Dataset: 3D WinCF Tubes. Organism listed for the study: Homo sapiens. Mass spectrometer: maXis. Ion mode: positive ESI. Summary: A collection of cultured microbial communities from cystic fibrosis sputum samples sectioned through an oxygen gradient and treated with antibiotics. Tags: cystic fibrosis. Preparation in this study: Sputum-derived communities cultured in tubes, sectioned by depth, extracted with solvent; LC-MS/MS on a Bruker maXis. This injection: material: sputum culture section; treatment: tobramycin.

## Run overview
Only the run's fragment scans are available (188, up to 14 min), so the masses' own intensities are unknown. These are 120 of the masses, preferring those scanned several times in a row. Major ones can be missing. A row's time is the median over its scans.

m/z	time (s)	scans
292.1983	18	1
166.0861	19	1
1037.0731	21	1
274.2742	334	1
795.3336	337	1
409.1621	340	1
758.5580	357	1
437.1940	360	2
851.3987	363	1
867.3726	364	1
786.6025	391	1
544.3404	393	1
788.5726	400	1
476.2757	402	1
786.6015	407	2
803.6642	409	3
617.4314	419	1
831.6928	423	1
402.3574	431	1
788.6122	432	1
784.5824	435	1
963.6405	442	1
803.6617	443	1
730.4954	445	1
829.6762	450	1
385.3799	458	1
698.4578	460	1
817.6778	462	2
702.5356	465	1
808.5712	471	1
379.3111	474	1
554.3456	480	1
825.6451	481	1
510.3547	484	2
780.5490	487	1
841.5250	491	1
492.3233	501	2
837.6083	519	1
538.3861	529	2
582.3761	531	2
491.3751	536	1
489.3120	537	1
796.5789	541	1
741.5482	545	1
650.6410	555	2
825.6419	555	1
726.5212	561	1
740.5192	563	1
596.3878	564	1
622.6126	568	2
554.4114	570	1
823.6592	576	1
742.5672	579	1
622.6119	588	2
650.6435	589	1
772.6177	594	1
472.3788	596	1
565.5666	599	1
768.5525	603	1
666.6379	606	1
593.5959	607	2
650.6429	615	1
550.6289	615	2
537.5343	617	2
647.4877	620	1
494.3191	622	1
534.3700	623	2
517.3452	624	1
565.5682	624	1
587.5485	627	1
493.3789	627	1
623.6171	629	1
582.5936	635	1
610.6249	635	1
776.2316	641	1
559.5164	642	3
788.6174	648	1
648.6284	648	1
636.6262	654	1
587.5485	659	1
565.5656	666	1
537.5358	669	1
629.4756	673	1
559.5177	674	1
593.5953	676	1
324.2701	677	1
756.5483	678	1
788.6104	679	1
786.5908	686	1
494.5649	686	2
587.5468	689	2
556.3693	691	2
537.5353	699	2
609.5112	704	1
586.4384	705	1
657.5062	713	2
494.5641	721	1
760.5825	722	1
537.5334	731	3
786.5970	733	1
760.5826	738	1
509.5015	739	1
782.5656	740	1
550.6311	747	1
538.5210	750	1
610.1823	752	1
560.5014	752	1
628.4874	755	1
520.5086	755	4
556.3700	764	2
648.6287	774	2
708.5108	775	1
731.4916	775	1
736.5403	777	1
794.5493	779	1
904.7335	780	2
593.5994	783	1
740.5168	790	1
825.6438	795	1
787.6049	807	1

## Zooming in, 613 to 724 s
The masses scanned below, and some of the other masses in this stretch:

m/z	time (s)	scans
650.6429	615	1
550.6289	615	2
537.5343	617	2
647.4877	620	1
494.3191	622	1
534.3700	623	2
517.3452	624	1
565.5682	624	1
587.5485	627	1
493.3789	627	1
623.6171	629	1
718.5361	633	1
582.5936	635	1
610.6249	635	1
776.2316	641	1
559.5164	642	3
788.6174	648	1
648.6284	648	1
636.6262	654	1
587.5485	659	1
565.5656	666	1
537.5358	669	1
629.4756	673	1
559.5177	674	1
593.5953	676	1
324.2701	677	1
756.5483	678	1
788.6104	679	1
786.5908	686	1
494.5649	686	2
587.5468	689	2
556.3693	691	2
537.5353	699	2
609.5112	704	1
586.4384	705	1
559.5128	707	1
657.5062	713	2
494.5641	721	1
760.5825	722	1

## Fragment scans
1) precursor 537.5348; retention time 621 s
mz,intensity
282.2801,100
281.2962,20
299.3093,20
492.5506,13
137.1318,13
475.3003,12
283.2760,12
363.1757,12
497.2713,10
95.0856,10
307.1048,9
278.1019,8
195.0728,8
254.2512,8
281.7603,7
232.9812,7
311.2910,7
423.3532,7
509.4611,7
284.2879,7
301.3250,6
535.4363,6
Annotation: Tentative composition C34H69N2O2+. Confidence 0.57.
Peaks: m/z 95.0856 C7H11+; m/z 137.1318 C10H17+; m/z 281.2962 C18H37N2+; m/z 282.2801 C18H36NO+; m/z 311.2910 C20H39O2+
Possible structures for C34H68N2O2 [M+H]+ (probability): N-[2-(hexadecanoylamino)ethyl]hexadecanamide, CCCCCCCCCCCCCCCC(=O)NCCNC(=O)CCCCCCCCCCCCCCC 0.38; something else 0.62

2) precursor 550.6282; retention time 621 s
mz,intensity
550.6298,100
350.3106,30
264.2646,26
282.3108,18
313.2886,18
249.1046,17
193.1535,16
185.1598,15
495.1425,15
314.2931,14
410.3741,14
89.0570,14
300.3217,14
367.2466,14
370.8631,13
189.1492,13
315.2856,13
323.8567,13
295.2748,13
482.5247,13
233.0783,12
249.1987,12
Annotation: Tentative composition C38H80N+. Some main peaks are unassigned, so the spectrum may be mixed.

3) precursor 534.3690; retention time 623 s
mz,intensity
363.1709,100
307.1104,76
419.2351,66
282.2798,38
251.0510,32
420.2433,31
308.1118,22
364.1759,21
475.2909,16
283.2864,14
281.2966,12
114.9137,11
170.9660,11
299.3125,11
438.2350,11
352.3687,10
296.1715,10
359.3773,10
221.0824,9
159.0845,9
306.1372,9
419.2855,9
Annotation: Tentative composition C31H53NO4P+. Confidence 0.75.
Peaks: m/z 282.2798 C18H36NO+; m/z 307.1104 C16H20O4P+; m/z 363.1709 C20H28O4P+; m/z 419.2351 C24H36O4P+

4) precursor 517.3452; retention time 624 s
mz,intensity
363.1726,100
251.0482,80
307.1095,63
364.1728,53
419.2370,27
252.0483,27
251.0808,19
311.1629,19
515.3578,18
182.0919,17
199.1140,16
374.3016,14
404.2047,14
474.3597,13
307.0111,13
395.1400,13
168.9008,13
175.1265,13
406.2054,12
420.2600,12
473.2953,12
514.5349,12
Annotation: The ion is C31H50O4P+. A better scan would help confirm this.

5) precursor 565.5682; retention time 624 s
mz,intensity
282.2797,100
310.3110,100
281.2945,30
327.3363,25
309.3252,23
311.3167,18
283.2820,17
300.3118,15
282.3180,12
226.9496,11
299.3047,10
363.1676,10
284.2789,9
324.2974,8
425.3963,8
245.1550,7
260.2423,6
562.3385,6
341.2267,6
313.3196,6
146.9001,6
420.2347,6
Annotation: Tentatively N-[2-(hexadecanoylamino)ethyl]octadecanamide, CCCCCCCCCCCCCCCCCC(=O)NCCNC(=O)CCCCCCCCCCCCCCC or a related isomer (C36H72N2O2, [M+H]+). Confidence 0.69.
Peaks: m/z 281.2945 C18H37N2+; m/z 282.2797 C18H36NO+; m/z 299.3047 C18H39N2O+; m/z 309.3252 C20H41N2+; m/z 310.3110 C20H40NO+; m/z 313.3196 C19H41N2O+; m/z 327.3363 C20H43N2O+

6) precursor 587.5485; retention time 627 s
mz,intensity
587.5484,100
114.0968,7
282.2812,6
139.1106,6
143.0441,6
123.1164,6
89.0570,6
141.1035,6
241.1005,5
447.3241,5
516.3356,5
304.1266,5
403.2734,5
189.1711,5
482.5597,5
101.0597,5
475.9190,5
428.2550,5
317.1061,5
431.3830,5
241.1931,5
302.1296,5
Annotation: Comes out with scan 5, and together they fit one molecule, C36H72N2O2, as [M+H]+ there and [M+Na]+ here. The ion is then C36H72N2NaO2+.

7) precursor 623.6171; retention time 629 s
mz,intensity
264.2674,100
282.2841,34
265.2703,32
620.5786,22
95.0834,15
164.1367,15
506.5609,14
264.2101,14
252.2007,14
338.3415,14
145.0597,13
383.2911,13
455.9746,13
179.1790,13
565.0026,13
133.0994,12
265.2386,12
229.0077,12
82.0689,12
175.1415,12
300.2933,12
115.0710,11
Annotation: Tentative composition C40H80NO3+. The selected precursor is its M+1 isotope peak.

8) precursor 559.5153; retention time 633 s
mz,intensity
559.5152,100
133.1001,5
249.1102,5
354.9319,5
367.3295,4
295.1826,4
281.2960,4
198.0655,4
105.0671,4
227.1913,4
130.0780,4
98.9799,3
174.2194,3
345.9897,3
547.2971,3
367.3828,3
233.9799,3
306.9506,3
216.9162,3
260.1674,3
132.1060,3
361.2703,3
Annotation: Tentative composition C34H68N2NaO2+. Another ion of the same compound would help confirm this.

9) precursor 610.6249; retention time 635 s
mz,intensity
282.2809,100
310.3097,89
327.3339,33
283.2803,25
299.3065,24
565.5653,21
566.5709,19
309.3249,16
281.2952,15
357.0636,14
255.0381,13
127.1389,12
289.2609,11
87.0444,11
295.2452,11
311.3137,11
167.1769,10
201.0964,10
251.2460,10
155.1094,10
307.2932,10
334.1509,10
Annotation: Losses from the precursor: C2H7N to 565.5653. Low-mass fragments fit 87.0444 C4H7O2+. No formula scored well. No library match.

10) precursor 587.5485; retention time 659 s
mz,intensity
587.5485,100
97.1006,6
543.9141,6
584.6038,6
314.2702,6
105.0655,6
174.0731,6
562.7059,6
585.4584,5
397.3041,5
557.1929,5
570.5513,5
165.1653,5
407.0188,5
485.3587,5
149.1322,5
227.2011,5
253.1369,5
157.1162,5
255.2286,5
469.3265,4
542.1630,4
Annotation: The ion is C36H72N2NaO2+. Another ion of the same compound would help confirm this.

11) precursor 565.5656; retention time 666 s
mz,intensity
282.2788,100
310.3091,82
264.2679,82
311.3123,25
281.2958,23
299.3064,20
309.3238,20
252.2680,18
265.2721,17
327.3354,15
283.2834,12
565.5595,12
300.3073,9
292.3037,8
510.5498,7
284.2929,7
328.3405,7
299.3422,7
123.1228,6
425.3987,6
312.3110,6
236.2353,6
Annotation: Tentatively N-[2-(hexadecanoylamino)ethyl]octadecanamide, CCCCCCCCCCCCCCCCCC(=O)NCCNC(=O)CCCCCCCCCCCCCCC or a related isomer (C36H72N2O2, [M+H]+). Confidence 0.66.
Peaks: m/z 236.2353 C16H30N+; m/z 252.2680 C17H34N+; m/z 264.2679 C18H34N+; m/z 281.2958 C18H37N2+; m/z 282.2788 C18H36NO+; m/z 284.2929 C18H38NO+; m/z 299.3064 C18H39N2O+; m/z 299.3422 C19H43N2+; m/z 309.3238 C20H41N2+; m/z 310.3091 C20H40NO+; m/z 327.3354 C20H43N2O+; m/z 565.5595 precursor

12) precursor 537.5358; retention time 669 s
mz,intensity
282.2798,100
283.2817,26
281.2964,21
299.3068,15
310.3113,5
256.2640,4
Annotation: Tentatively N-[2-(hexadecanoylamino)ethyl]hexadecanamide, CCCCCCCCCCCCCCCC(=O)NCCNC(=O)CCCCCCCCCCCCCCC or a related isomer (C34H68N2O2, [M+H]+). Confidence 0.64. Likely class: Fatty Acyls.
Peaks: m/z 256.2640 C16H34NO+; m/z 281.2964 C18H37N2+; m/z 282.2798 C18H36NO+; m/z 299.3068 C18H39N2O+; m/z 310.3113 C20H40NO+

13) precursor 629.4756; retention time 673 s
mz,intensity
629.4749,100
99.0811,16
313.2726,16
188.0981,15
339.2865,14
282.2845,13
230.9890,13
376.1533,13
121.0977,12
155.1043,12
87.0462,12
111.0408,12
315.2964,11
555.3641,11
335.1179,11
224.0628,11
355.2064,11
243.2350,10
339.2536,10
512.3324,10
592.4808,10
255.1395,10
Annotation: Tentative composition C37H66NaO6+. Another ion of the same compound would help confirm this.

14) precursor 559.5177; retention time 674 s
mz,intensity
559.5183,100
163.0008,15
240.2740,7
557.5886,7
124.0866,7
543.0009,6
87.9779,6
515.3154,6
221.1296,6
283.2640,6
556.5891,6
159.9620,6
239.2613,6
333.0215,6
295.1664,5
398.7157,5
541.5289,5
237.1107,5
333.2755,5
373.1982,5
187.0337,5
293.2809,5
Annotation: Tentative composition C34H68N2NaO2+. Another ion of the same compound would help confirm this.

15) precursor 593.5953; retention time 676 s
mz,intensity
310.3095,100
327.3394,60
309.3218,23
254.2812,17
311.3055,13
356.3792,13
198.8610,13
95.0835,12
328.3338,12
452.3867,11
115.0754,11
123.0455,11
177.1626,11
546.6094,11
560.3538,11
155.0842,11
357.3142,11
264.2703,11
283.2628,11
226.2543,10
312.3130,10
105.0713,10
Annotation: Tentative composition C38H77N2O2+.

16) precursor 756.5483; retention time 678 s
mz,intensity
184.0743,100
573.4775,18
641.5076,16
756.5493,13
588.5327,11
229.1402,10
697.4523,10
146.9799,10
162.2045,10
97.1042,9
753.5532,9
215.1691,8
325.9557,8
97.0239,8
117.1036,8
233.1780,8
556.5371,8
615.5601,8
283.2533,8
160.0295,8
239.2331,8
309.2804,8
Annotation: Tentatively the lipid PC 34:3 (C42H78NO8P, [M+H]+). A better scan would help confirm this. Confidence 0.66.
Peaks: m/z 309.2804 C20H37O2+; m/z 588.5327 C38H70NO3+; m/z 756.5493 precursor

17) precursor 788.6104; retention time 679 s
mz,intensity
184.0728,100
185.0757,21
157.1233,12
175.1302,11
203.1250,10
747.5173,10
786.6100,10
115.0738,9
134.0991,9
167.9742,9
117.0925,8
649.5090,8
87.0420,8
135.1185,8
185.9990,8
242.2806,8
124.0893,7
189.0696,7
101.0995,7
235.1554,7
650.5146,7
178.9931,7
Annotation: Tentatively the lipid PC 36:1 (C44H86NO8P, [M+H]+). Confidence 0.58.
Peaks: m/z 115.0738 C6H11O2+; m/z 189.0696 C15H9+; m/z 649.5090 C36H74O7P+; m/z 650.5146 C35H73NO7P+

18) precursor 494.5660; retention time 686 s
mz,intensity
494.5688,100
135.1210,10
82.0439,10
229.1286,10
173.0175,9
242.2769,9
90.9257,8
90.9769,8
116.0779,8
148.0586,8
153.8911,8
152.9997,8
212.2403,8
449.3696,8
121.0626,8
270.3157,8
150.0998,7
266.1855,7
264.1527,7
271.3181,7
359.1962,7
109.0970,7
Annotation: Tentative composition C34H72N+.

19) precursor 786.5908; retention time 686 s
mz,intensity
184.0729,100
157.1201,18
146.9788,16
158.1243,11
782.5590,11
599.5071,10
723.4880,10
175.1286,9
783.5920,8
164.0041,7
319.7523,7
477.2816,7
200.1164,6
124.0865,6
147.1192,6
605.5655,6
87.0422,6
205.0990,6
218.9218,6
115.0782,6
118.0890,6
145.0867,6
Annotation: Tentative composition C44H83NO8P+. The selected precursor is its M+2 isotope peak. Confidence 0.64.

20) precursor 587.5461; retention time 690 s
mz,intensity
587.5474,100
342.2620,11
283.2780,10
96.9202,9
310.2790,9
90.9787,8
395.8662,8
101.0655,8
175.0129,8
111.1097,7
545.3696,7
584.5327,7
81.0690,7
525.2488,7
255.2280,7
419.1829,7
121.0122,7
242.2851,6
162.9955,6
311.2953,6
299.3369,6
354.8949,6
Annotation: Tentative composition C36H72N2NaO2+. Another ion of the same compound would help confirm this.

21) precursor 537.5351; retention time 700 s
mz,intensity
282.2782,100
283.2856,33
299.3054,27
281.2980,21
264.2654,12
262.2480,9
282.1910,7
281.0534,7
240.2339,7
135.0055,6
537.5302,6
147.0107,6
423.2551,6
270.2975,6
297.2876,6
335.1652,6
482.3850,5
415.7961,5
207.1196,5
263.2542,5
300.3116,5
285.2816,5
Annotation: Tentative composition C34H69N2O2+. Confidence 0.63.
Peaks: m/z 264.2654 C18H34N+; m/z 282.2782 C18H36NO+; m/z 297.2876 C18H37N2O+; m/z 299.3054 C18H39N2O+; m/z 537.5302 precursor
Possible structures for C34H68N2O2 [M+H]+ (probability): N-[2-(hexadecanoylamino)ethyl]hexadecanamide, CCCCCCCCCCCCCCCC(=O)NCCNC(=O)CCCCCCCCCCCCCCC 0.20; 2-hexyl-N-[2-(2-hexyldecanoylamino)ethyl]decanamide, CCCCCCCCC(CCCCCC)C(=O)NCCNC(=O)C(CCCCCC)CCCCCCCC 0.03; something else 0.77

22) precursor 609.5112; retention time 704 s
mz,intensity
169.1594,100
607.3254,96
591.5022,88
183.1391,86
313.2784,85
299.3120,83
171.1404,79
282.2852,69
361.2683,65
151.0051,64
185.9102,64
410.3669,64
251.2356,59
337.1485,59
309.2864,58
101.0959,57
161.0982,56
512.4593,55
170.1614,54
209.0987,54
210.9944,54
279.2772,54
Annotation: Tentative composition C37H69O6+. Another ion of the same compound would help confirm this. Some main peaks are unassigned, so the spectrum may be mixed.

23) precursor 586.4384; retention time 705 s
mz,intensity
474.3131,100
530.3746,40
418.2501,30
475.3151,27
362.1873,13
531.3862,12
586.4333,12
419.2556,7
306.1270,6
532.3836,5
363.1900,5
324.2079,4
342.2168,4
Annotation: C36H61NO3P+; most likely C36H60NO3P as [M+H]+. No structure assigned. Confidence 0.80. Likely class: Benzene and substituted derivatives.
Peaks: m/z 342.2168 C18H33NO3P+; m/z 362.1873 C20H29NO3P+; m/z 418.2501 C24H37NO3P+; m/z 474.3131 C28H45NO3P+; m/z 530.3746 C32H53NO3P+ (loss of C4H8); m/z 586.4333 precursor
Possible structures for C36H60NO3P [M+H]+ (probability): CCCCN(CCCC)P(=O)(Oc1ccc(C(C)(C)C)cc1C(C)(C)C)Oc1ccc(C(C)(C)C)cc1C(C)(C)C (in silico) 0.11; CC(C)(C)c1cc(C(C)(C)C)c(OP(N)(=O)Oc2c(C(C)(C)C)cc(C(C)(C)C)cc2C(C)(C)C)c(C(C)(C)C)c1 (in silico) 0.03; something else 0.86

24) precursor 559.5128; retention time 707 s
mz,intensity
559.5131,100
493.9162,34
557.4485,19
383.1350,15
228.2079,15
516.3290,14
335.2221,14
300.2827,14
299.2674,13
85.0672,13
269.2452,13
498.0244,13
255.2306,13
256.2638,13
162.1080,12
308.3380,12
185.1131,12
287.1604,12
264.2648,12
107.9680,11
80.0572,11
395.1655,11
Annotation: Tentative composition C34H68N2NaO2+. Another ion of the same compound would help confirm this.

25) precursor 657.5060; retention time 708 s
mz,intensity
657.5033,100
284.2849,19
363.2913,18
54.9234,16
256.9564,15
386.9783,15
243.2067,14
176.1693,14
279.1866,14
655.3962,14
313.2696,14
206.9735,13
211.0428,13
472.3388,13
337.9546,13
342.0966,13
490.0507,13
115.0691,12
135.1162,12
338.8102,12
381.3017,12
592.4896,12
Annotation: Tentative composition C39H70NaO6+. Another ion of the same compound would help confirm this. Some main peaks are unassigned, so the spectrum may be mixed.

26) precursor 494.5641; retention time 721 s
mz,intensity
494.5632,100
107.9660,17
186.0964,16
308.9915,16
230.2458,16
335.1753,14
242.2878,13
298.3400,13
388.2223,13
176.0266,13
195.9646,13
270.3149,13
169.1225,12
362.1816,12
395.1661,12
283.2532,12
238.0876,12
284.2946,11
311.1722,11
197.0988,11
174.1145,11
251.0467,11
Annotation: Tentative composition C34H72N+. A better scan would help confirm this. Some main peaks are unassigned, so the spectrum may be mixed.

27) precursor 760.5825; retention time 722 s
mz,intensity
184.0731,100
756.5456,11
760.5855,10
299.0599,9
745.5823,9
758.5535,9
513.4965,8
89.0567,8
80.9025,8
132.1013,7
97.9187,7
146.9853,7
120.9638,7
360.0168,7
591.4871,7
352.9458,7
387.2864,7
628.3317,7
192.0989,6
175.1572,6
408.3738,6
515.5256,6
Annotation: Likely the lipid PC 34:1 (C42H82NO8P, [M+H]+). Confidence 0.75.
Peaks: m/z 132.1013 C6H14NO2+; m/z 387.2864 C25H39O3+; m/z 760.5855 precursor

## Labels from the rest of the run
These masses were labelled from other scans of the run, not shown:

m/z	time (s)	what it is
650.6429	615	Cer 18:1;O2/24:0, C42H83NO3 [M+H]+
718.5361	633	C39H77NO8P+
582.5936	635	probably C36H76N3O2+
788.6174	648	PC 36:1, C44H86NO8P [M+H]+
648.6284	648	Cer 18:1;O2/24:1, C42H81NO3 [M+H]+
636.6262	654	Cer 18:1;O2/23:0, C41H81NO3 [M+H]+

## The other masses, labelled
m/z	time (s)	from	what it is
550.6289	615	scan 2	tentatively C38H80N+ (the spectrum may be mixed)
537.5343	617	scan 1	tentatively C34H69N2O2+
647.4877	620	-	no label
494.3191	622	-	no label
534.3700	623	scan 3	tentatively C31H53NO4P+
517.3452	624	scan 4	probably C31H50O4P+
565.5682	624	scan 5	tentatively N-[2-(hexadecanoylamino)ethyl]octadecanamide or an isomer, C36H72N2O2 [M+H]+, usually a lab contaminant
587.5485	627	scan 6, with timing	probably [M+Na]+ of the molecule that gives 565.5682 (tentatively N-[2-(hexadecanoylamino)ethyl]octadecanamide or an isomer), usually a lab contaminant
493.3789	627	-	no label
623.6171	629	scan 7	perhaps an isotope peak of C40H80NO3+
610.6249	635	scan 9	no label
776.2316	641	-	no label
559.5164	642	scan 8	tentatively C34H68N2NaO2+
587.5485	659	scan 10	probably C36H72N2NaO2+
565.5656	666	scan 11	tentatively N-[2-(hexadecanoylamino)ethyl]octadecanamide or an isomer, C36H72N2O2 [M+H]+, usually a lab contaminant
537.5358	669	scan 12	tentatively N-[2-(hexadecanoylamino)ethyl]hexadecanamide or an isomer, C34H68N2O2 [M+H]+, usually a lab contaminant
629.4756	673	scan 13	tentatively C37H66NaO6+
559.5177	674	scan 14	tentatively C34H68N2NaO2+
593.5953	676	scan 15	tentatively C38H77N2O2+
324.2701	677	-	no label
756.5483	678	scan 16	tentatively PC 34:3, C42H78NO8P [M+H]+
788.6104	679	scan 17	tentatively PC 36:1, C44H86NO8P [M+H]+
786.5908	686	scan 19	perhaps an isotope peak of C44H83NO8P+
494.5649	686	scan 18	tentatively C34H72N+
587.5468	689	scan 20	tentatively C36H72N2NaO2+
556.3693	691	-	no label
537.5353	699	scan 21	tentatively C34H69N2O2+
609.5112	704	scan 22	tentatively C37H69O6+ (the spectrum may be mixed)
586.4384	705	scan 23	probably C36H60NO3P [M+H]+
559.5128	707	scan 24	tentatively C34H68N2NaO2+
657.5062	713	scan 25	tentatively C39H70NaO6+ (the spectrum may be mixed)
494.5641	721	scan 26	tentatively C34H72N+ (the spectrum may be mixed)
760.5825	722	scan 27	likely PC 34:1, C42H82NO8P [M+H]+

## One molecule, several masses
- At 624 s, 2 masses probably come from one molecule, tentatively N-[2-(hexadecanoylamino)ethyl]octadecanamide or an isomer (C36H72N2O2), usually a lab contaminant: 565.5682 [M+H]+ and 587.5485 [M+Na]+.